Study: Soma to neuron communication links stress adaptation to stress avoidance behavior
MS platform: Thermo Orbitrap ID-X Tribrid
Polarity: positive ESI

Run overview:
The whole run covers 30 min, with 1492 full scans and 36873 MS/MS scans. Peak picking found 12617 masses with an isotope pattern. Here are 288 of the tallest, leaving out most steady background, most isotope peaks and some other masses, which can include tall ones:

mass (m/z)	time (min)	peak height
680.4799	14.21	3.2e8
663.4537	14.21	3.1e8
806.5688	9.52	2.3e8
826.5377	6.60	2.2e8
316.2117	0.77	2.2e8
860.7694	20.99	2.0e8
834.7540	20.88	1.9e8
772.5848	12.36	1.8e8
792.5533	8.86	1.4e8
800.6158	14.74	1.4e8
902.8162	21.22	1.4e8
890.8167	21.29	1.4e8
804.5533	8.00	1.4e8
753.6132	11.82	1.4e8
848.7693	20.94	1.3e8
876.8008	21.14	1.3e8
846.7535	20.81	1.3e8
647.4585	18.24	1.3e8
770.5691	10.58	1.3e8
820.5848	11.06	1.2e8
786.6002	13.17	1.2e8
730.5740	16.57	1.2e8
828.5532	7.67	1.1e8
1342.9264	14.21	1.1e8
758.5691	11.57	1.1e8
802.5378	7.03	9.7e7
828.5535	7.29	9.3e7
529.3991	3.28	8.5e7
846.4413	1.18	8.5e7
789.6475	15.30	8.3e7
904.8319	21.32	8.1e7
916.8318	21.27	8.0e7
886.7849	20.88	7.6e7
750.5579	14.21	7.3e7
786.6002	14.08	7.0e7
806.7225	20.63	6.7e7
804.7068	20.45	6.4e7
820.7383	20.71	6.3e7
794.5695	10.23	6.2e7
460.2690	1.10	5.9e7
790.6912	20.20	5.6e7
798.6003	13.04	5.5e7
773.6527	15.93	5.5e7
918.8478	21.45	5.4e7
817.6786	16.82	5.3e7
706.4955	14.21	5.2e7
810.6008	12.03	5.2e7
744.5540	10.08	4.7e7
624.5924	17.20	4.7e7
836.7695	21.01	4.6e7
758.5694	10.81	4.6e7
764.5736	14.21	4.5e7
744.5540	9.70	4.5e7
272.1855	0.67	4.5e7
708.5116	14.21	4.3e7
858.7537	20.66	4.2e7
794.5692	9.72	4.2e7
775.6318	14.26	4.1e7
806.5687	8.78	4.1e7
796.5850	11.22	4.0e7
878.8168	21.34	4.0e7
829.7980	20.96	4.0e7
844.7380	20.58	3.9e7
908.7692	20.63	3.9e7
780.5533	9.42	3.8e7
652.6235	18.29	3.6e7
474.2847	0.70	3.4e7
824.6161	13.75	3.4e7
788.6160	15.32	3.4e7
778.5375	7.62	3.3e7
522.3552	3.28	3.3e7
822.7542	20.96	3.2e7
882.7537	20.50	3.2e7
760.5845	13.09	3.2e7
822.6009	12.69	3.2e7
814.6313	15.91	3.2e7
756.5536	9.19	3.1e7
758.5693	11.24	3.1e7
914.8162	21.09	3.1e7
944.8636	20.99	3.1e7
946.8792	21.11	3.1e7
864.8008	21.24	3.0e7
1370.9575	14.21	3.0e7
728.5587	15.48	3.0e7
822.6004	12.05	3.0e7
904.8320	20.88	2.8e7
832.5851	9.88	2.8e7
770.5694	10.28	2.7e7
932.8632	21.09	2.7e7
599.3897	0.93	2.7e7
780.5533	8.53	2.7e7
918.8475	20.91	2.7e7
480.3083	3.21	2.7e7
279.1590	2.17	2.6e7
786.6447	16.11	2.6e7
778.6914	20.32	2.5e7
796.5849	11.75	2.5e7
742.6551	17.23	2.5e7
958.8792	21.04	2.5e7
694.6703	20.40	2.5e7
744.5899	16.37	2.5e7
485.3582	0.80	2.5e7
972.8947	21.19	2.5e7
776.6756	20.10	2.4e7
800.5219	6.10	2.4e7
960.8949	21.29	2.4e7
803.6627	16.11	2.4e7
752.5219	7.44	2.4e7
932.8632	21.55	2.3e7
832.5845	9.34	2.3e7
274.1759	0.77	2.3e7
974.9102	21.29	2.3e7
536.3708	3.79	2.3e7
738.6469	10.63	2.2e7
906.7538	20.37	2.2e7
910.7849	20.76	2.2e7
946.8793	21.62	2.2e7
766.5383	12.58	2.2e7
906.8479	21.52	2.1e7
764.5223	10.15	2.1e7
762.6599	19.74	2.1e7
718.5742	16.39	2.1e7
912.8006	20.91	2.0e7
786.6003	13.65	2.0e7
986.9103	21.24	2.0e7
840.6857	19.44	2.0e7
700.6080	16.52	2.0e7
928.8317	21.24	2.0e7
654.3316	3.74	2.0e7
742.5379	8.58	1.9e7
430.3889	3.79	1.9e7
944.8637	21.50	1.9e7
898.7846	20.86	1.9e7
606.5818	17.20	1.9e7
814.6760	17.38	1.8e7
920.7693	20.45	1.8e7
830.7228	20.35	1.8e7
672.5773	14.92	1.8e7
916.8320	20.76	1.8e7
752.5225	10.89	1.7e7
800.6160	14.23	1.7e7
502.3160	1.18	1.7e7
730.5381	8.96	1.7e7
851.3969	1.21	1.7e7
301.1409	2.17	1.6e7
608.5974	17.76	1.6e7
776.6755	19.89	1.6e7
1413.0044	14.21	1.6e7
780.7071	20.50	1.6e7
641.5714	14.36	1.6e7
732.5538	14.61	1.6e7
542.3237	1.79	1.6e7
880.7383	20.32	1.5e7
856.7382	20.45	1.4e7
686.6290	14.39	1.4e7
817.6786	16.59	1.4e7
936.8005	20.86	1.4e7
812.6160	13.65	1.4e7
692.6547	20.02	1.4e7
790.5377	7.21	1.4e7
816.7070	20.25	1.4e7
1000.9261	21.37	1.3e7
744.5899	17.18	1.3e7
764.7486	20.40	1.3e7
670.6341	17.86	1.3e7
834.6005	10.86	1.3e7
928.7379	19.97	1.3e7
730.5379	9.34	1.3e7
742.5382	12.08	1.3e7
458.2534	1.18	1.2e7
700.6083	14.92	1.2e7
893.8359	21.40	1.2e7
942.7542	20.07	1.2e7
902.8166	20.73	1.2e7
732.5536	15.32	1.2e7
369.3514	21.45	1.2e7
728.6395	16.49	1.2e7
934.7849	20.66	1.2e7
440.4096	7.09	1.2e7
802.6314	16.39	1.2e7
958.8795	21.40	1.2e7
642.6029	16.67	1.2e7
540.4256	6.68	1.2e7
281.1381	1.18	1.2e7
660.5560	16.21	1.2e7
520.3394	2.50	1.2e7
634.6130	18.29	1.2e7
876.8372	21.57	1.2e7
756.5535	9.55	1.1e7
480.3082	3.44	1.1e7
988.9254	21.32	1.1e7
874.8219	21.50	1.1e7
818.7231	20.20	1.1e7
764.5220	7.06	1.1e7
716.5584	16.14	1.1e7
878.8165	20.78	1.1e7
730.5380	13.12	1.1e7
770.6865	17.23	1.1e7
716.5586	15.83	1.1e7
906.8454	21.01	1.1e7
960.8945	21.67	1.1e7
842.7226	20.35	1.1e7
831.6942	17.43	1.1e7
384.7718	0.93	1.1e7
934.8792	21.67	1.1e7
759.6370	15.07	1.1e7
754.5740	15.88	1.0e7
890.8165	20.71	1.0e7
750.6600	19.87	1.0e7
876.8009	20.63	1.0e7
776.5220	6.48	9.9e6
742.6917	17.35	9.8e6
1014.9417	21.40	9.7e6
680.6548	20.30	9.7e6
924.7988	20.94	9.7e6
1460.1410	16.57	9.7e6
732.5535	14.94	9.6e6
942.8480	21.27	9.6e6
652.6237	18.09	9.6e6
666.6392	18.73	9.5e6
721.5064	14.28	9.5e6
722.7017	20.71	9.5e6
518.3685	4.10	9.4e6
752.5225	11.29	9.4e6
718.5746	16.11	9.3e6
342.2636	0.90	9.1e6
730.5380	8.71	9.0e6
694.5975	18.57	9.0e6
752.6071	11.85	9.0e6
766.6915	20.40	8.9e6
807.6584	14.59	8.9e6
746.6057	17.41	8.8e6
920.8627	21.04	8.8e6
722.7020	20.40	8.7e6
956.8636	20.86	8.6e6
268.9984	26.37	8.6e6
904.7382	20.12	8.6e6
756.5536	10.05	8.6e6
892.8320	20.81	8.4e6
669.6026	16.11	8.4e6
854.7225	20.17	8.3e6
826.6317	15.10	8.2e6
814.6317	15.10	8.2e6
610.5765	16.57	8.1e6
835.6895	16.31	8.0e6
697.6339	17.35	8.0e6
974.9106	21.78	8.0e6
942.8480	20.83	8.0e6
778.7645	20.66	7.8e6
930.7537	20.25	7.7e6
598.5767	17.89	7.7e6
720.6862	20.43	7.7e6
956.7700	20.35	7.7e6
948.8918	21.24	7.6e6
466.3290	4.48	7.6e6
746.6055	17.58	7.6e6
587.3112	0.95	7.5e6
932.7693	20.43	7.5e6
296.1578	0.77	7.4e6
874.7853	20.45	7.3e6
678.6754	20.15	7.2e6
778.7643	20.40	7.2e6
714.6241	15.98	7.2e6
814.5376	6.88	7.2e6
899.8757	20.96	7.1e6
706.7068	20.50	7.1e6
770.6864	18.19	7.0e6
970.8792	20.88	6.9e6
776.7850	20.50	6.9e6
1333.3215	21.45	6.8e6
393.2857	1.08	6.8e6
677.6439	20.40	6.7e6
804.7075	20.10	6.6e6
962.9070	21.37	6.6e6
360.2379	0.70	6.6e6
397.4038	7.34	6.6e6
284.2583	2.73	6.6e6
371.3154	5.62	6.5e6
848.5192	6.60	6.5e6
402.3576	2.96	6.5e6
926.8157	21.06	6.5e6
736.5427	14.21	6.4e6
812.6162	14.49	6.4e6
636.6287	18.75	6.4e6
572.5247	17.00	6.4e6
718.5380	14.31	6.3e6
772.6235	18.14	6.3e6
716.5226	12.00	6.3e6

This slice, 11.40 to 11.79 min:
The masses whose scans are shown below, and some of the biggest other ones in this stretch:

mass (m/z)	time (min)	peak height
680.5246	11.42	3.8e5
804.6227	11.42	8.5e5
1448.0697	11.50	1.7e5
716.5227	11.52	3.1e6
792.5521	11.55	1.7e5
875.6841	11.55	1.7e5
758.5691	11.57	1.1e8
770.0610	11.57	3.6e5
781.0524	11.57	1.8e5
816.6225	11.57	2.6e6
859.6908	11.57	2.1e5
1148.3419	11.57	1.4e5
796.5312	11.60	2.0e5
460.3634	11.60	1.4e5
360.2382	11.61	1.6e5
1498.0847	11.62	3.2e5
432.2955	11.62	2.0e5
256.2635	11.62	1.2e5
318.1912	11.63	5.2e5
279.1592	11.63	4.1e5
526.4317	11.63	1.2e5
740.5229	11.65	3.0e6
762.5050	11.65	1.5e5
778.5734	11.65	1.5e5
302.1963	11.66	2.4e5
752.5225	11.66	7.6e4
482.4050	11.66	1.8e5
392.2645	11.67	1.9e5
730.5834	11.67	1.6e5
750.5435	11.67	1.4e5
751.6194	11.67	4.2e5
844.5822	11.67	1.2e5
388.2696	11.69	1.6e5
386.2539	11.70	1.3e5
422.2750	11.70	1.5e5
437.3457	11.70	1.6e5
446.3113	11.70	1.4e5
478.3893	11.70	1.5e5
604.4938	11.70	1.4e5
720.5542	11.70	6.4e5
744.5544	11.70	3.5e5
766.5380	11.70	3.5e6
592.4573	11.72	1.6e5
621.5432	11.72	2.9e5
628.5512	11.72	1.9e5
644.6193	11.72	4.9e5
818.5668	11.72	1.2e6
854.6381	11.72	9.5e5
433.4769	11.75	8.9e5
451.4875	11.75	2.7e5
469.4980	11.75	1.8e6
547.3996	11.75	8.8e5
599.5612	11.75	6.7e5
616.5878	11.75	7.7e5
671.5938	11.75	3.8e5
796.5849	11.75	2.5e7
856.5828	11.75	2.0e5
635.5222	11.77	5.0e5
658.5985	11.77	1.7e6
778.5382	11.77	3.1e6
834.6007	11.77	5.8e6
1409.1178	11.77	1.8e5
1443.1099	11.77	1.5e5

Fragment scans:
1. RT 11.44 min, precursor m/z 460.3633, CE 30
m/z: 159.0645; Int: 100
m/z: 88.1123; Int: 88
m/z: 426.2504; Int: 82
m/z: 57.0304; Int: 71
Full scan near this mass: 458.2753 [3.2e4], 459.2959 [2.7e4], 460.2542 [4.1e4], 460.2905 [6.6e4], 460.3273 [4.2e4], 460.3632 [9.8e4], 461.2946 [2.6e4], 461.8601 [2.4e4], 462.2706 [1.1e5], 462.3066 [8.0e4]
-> Tentative composition C25H50NO6+. (p = 0.89) The spectrum may be mixed.
Peak assignments: 159.0645 C7H11O4+

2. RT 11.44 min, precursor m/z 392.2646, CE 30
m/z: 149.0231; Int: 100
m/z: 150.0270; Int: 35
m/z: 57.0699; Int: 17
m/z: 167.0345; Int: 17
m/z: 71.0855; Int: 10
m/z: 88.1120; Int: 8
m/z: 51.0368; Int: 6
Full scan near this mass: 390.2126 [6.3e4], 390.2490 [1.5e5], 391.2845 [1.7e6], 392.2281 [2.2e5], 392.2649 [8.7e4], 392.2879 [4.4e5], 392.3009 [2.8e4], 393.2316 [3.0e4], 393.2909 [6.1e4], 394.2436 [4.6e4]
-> Tentative composition C19H38NO7+. This spectrum alone may not be enough to confirm it. (p = 0.57) The spectrum may be mixed.
Peak assignments: 57.0699 C4H9+; 71.0855 C5H11+; 149.0231 C8H5O3+; 167.0345 C8H7O4+

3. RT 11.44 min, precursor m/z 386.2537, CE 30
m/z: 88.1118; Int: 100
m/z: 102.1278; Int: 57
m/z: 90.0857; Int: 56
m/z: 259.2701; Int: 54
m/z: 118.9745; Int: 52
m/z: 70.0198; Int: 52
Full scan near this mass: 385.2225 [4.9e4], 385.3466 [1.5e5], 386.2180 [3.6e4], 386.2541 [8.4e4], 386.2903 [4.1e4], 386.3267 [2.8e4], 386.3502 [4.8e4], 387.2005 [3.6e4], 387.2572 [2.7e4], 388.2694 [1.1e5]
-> Tentative composition C20H36NO6+. Some main peaks are unassigned, so the spectrum may be mixed. The spectrum may be mixed.

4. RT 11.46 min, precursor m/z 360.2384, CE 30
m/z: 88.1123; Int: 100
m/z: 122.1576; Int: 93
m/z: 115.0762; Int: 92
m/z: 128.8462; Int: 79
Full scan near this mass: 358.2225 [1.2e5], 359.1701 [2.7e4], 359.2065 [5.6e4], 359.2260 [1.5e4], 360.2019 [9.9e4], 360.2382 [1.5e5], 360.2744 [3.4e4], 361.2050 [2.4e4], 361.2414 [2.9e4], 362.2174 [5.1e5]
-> Tentative composition C18H34NO6+. Another ion of the same compound would help confirm this.

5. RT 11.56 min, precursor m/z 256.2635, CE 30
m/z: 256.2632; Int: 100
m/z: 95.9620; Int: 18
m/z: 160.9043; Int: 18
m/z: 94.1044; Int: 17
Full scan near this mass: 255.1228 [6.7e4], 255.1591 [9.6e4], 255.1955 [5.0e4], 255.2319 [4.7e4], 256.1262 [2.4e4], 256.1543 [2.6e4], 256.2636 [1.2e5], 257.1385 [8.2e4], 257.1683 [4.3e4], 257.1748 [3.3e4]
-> Tentative composition C16H34NO+.

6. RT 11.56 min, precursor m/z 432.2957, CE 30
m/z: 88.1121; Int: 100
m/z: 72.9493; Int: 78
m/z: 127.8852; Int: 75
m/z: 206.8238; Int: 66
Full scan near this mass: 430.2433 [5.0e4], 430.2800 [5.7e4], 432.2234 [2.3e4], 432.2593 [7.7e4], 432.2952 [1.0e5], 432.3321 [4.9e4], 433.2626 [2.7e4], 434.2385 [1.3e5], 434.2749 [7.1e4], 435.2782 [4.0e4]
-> Tentative composition C22H42NO7+. This scan alone may not settle the call. Some main peaks are unassigned, so the spectrum may be mixed. The spectrum may be mixed.

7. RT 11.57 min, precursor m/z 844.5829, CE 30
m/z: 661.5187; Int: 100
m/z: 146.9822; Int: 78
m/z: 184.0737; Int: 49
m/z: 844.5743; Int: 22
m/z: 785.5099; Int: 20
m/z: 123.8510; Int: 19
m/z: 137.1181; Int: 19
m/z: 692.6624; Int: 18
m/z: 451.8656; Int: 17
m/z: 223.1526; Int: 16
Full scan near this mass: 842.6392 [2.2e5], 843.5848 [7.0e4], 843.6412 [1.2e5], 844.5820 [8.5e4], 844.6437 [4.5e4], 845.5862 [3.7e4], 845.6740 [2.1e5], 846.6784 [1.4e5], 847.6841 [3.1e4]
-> Tentative composition C47H84NNaO8P+.
Peak assignments: 146.9822 C2H5NaO4P+; 661.5187 C44H69O4+; 785.5099 C44H75NaO8P+ (C3H9N lost); 844.5743 C47H84NNaO8P+ precursor

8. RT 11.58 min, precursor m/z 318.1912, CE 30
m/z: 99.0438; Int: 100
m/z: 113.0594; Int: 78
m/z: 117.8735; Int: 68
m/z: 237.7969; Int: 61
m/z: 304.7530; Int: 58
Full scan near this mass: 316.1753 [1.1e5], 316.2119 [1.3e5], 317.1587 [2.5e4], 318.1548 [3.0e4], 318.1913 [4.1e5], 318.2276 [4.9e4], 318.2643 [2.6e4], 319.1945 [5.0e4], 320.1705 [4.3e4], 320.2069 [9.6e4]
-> Composition C15H28NO6+; not identified further. This scan alone may not settle the call. Some main peaks are unassigned, so the spectrum may be mixed.

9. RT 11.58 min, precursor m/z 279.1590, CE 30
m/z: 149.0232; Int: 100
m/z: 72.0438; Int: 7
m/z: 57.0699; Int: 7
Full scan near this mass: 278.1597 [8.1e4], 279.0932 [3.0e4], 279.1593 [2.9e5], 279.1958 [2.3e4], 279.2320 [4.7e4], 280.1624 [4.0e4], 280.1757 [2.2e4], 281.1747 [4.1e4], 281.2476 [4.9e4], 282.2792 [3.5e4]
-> [M+H]+ of C16H22O4; a weak lead is Dibutyl phthalate, CCCCOC(=O)c1ccccc1C(=O)OCCCC or something close to it. (p = 0.64).
Ranked candidates for C16H22O4 [M+H]+: Dibutyl phthalate, CCCCOC(=O)c1ccccc1C(=O)OCCCC 0.43; Diisobutyl phthalate, CC(C)COC(=O)c1ccccc1C(=O)OCC(C)C 0.09; Octyl hydrogen phthalate, CCCCCCCCOC(=O)c1ccccc1C(=O)O 0.07; MEHP, CCCCC(CC)COC(=O)c1ccccc1C(=O)O 0.04; none of these 0.37
Peak assignments: 57.0699 C4H9+; 149.0232 C8H5O3+ (C8H18O lost)

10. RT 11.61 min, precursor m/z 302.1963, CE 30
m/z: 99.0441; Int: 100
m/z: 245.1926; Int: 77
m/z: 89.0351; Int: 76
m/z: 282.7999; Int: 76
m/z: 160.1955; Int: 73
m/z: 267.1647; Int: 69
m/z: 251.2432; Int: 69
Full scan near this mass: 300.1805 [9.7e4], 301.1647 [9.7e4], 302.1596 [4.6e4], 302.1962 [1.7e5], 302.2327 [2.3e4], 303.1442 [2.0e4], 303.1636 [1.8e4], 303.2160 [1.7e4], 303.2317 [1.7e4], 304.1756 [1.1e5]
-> Tentative composition C15H28NO5+. Some main peaks are unassigned, so the spectrum may be mixed.

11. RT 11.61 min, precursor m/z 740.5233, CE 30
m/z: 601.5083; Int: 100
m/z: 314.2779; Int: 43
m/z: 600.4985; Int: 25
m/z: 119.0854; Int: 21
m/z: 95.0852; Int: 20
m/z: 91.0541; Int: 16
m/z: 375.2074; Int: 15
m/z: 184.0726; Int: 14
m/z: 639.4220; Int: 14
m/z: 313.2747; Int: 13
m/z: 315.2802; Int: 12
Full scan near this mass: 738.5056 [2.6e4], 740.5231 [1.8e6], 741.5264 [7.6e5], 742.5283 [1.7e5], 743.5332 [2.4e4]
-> Likely formula C41H74NO8P ([M+H]+, ion C41H75NO8P+). (p = 0.87).
Peak assignments: 91.0541 C7H7+; 95.0852 C7H11+; 119.0854 C9H11+; 184.0726 C5H15NO4P+; 375.2074 C22H32O3P+; 600.4985 C38H66NO4+ (C3H9O4P lost)

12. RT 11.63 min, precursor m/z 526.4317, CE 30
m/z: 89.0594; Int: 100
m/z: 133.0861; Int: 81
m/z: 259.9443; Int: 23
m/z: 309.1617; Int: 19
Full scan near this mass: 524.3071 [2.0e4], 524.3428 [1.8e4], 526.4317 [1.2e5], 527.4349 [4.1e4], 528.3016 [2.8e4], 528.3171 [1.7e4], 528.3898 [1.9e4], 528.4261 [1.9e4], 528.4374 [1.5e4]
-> Tentative composition C27H60NO8+. This scan alone may not settle the call. (p = 0.71)

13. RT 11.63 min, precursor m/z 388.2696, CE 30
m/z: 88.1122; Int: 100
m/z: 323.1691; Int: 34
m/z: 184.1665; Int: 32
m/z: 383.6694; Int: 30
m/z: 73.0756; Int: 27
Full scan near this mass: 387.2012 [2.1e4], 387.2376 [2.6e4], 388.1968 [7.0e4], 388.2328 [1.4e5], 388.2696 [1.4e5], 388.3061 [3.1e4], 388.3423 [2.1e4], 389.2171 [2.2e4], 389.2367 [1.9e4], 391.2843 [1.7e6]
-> Tentative composition C20H38NO6+. Another ion of the same compound would help confirm this. Some main peaks are unassigned, so the spectrum may be mixed. The spectrum may be mixed.

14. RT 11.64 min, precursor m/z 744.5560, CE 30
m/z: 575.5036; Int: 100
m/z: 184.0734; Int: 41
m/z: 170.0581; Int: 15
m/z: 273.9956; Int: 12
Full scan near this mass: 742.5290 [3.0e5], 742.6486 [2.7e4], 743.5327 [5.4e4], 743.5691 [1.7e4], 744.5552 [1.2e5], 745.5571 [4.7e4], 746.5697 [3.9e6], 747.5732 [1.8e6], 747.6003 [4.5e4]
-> Likely formula C41H78NO8P ([M+H]+, ion C41H79NO8P+). (p = 0.98). Likely class: Glycerophospholipids.
Ranked candidates for C41H78NO8P [M+H]+: CCCCCC=CCC=CCCCCCCCC(=O)OCC(COP(=O)(O)OCCN(C)C)OC(=O)CCCCCCCCCCCCCCC 0.08; CCCCCC=CCC=CCCCCCCCCCC(=O)OC(COC(=O)CCCCCCCCCCCCC)COP(=O)(O)OCCN(C)C 0.06; CCCCCC=CCC=CCCCCCCCCCC(=O)OCC(COP(=O)(O)OCCN(C)C)OC(=O)CCCCCCCCCCCCC 0.06; CCCCCC=CCC=CCCCCCCCC(=O)OC(COC(=O)CCCCCCCCCCCCCCC)COP(=O)(O)OCCN(C)C 0.04; none of these 0.76
Peak assignments: 170.0581 C4H13NO4P+; 184.0734 C5H15NO4P+; 575.5036 C37H67O4+ (C4H12NO4P lost)

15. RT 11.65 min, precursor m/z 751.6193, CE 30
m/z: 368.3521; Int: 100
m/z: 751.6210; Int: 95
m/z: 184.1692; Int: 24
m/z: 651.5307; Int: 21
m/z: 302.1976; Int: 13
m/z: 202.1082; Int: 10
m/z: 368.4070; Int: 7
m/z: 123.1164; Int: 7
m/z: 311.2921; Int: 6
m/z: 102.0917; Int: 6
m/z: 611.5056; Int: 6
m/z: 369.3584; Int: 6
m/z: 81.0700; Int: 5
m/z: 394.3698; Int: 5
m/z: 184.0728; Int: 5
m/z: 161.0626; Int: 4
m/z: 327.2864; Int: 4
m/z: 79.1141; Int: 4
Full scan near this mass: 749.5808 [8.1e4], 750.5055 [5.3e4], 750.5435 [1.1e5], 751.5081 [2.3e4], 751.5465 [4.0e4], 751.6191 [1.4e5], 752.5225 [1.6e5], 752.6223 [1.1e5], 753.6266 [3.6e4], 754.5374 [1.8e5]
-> By mass alone: 123.1164 C9H15+, 81.0700 C6H9+.

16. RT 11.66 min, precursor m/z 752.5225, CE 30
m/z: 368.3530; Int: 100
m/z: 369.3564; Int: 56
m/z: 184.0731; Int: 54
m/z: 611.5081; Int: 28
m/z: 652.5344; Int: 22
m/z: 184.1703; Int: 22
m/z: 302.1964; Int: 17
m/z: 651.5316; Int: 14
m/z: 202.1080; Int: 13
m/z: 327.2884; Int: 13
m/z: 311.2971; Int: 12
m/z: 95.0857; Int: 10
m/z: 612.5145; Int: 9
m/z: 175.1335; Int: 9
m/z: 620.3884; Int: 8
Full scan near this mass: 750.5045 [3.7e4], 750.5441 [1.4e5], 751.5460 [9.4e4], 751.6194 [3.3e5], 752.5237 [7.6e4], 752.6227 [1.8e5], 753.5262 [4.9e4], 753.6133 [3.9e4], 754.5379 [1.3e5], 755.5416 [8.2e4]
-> Tentative composition C42H75NO8P+. The spectrum may be mixed.

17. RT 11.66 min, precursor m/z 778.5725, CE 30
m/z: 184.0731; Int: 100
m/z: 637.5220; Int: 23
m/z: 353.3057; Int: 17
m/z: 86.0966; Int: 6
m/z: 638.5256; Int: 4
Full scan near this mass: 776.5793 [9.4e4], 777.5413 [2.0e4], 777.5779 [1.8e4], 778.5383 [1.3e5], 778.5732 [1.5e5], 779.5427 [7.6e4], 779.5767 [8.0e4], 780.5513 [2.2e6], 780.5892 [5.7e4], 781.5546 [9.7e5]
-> Composition C45H81NO7P+; not identified further. (p = 0.96). Likely class: Glycerophospholipids.
Peak assignments: 86.0966 C5H12N+; 184.0731 C5H15NO4P+

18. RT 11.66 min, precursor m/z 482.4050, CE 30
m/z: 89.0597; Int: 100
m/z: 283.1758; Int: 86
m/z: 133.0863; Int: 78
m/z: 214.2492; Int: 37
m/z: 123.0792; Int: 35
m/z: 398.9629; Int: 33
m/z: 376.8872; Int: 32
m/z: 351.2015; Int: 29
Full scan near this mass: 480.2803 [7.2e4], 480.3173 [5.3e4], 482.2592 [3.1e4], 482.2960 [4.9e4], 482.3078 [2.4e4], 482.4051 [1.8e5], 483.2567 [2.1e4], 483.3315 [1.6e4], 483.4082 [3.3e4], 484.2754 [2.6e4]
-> Composition C25H56NO7+; not identified further. This scan alone may not settle the call.

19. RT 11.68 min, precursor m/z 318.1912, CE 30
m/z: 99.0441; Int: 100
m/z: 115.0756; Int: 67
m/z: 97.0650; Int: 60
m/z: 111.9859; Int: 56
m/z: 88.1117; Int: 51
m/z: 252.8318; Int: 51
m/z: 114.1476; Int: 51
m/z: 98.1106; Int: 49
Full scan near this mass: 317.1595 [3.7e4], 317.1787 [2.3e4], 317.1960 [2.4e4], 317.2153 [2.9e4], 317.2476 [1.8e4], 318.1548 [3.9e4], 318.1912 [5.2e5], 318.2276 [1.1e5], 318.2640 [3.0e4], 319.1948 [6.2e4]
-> Composition C15H28NO6+; not identified further. This scan alone may not settle the call. (p = 0.95).
Peak assignments: 88.1117 C5H14N+; 97.0650 C6H9O+; 99.0441 C5H7O2+; 115.0756 C6H11O2+

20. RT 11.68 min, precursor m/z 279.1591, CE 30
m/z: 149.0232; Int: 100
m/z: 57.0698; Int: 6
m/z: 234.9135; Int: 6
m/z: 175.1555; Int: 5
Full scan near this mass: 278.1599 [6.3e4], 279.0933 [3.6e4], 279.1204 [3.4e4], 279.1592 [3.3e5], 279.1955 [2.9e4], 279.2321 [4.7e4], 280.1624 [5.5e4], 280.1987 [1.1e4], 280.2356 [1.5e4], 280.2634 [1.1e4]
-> [M+H]+ of C16H22O4; a weak lead is Diisobutyl phthalate, CC(C)COC(=O)c1ccccc1C(=O)OCC(C)C or something close to it. (p = 0.53).
Peak assignments: 57.0698 C4H9+; 149.0232 C8H5O3+ (C8H18O lost)

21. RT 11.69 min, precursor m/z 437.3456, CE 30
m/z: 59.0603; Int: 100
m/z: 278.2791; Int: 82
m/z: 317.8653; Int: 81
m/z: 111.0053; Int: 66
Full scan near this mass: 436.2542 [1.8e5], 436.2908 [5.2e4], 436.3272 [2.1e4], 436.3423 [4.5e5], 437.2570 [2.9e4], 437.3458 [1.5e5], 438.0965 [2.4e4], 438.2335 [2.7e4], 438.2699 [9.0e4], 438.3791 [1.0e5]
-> Tentative composition C26H46NO4+. The selected precursor is its M+1 isotope peak.

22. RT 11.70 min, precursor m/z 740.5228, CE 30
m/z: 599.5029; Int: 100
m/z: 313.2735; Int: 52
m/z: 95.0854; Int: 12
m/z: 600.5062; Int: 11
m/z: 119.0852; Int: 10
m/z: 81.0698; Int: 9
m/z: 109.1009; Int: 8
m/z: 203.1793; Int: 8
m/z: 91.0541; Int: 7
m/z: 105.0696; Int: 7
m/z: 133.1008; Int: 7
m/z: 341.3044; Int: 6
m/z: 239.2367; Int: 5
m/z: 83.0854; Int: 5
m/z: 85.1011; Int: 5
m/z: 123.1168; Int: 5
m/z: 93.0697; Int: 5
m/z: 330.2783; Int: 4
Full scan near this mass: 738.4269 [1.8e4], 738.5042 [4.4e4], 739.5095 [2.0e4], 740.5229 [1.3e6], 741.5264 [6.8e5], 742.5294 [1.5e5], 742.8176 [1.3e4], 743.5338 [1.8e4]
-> Fragments are those of a phosphatidylethanolamine. Mass fits PE 36:4, C41H74NO8P, as [M+H]+.
Peak assignments: 81.0698 C6H9+; 83.0854 C6H11+; 85.1011 C6H13+; 91.0541 C7H7+; 93.0697 C7H9+; 95.0854 C7H11+; 105.0696 C8H9+; 109.1009 C8H13+; 119.0852 C9H11+; 123.1168 C9H15+; 133.1008 C10H13+; 203.1793 C15H23+; 239.2367 C16H31O+; 313.2735 C19H37O3+; 330.2783 C22H36NO+; 341.3044 C21H41O3+; 599.5029 C39H67O4+ (C2H8NO4P lost)

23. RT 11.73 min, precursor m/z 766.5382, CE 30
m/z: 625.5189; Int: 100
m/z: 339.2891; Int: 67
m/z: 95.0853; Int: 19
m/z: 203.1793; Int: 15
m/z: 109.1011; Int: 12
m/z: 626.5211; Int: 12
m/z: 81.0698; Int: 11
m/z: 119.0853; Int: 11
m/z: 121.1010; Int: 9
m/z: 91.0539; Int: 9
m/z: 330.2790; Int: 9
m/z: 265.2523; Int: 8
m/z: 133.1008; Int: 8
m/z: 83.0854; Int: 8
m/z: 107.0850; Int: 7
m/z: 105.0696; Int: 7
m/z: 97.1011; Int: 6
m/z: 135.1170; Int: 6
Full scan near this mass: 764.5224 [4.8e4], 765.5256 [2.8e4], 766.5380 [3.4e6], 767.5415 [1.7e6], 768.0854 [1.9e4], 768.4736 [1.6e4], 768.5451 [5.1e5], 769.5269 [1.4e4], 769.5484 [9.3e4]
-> [M+H]+ of PE 38:5, C43H76NO8P (rule-based lipid annotation).
Peak assignments: 81.0698 C6H9+; 83.0854 C6H11+; 91.0539 C7H7+; 95.0853 C7H11+; 97.1011 C7H13+; 105.0696 C8H9+; 107.0850 C8H11+; 109.1011 C8H13+; 119.0853 C9H11+; 121.1010 C9H13+; 133.1008 C10H13+; 135.1170 C10H15+; 203.1793 C15H23+; 265.2523 C18H33O+; 330.2790 C22H36NO+; 339.2891 C21H39O3+; 625.5189 C41H69O4+ (C2H8NO4P lost)

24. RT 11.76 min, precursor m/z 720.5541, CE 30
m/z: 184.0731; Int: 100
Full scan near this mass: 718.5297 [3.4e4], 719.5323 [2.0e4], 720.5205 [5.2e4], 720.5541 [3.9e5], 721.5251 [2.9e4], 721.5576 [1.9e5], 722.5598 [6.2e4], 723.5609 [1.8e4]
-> Lipid PC 31:0 (C39H78NO8P, [M+H]+); chains and positions are not fixed. (p = 0.99).
Peak assignments: 184.0731 C5H15NO4P+

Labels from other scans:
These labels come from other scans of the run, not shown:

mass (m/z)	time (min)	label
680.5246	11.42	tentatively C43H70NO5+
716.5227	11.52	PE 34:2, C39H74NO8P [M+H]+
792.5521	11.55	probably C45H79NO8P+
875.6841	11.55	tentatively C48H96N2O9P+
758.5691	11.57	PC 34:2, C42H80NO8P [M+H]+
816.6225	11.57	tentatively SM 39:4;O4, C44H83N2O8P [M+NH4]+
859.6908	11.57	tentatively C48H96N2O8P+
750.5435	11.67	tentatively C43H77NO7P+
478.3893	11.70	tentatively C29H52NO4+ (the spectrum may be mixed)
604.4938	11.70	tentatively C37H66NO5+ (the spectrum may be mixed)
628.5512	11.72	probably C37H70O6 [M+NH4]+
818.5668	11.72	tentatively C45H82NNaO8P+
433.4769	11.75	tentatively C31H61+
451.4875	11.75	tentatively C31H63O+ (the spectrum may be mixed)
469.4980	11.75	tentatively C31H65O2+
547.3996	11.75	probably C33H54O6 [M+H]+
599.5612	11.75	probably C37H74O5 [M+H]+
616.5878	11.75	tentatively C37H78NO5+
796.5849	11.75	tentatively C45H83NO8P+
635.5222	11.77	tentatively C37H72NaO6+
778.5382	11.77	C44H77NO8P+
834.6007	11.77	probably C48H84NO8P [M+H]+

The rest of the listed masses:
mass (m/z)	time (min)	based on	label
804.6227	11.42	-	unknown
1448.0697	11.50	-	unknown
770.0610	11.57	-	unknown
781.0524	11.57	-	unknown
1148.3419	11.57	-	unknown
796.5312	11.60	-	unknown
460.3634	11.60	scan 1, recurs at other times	tentatively C25H50NO6+ (the spectrum may be mixed) (perhaps background, or a peak's tail)
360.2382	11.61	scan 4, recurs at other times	tentatively C18H34NO6+ (perhaps background, or a peak's tail)
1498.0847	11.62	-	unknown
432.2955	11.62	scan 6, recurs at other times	tentatively C22H42NO7+ (the spectrum may be mixed) (perhaps background, or a peak's tail)
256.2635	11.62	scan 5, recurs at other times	tentatively C16H34NO+ (perhaps background, or a peak's tail)
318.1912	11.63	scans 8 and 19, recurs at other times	probably C15H28NO6+ (the spectrum may be mixed) (perhaps background, or a peak's tail)
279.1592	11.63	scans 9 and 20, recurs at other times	tentatively Dibutyl phthalate or an isomer, C16H22O4 [M+H]+, usually a lab contaminant (perhaps background, or a peak's tail)
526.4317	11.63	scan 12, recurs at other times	tentatively C27H60NO8+ (perhaps background, or a peak's tail)
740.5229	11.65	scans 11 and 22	PE 36:4, C41H74NO8P [M+H]+
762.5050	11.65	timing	probably [M+Na]+ of the molecule that gives 740.5229 (PE 36:4)
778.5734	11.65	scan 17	C45H81NO7P+
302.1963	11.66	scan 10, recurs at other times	tentatively C15H28NO5+ (the spectrum may be mixed) (perhaps background, or a peak's tail)
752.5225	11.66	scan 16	tentatively C42H75NO8P+ (the spectrum may be mixed)
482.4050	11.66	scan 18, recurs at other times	probably C25H56NO7+ (perhaps background, or a peak's tail)
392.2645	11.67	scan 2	tentatively C19H38NO7+ (the spectrum may be mixed)
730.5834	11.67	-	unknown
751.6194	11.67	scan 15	unknown
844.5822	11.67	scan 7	tentatively C47H84NNaO8P+
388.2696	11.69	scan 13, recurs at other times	tentatively C20H38NO6+ (the spectrum may be mixed) (perhaps background, or a peak's tail)
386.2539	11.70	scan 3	tentatively C20H36NO6+ (the spectrum may be mixed)
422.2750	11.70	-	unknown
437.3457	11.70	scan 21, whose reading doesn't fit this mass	unknown
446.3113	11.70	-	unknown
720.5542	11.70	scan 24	PC 31:0, C39H78NO8P [M+H]+
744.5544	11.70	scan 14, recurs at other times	probably C41H78NO8P [M+H]+ (perhaps background, or a peak's tail)
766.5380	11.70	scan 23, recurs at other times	PE 38:5, C43H76NO8P [M+H]+ (perhaps background, or a peak's tail)
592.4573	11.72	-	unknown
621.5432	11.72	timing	probably [M+Na]+ of the molecule that gives 599.5612 (C37H74O5)
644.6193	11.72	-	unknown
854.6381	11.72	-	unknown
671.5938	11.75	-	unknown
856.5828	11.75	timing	probably [M+Na]+ of the molecule that gives 834.6007 (C48H84NO8P)
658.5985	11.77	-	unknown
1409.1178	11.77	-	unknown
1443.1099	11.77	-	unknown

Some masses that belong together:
- At 11.65 min, 2 masses probably come from one molecule, PE 36:4 (C41H74NO8P): 740.5229 [M+H]+ and 762.5050 [M+Na]+.
- At 11.75 min, 2 masses probably come from one molecule, C37H74O5: 599.5612 [M+H]+ and 621.5432 [M+Na]+.
- At 11.77 min, 2 masses probably come from one molecule, C48H84NO8P: 834.6007 [M+H]+ and 856.5828 [M+Na]+.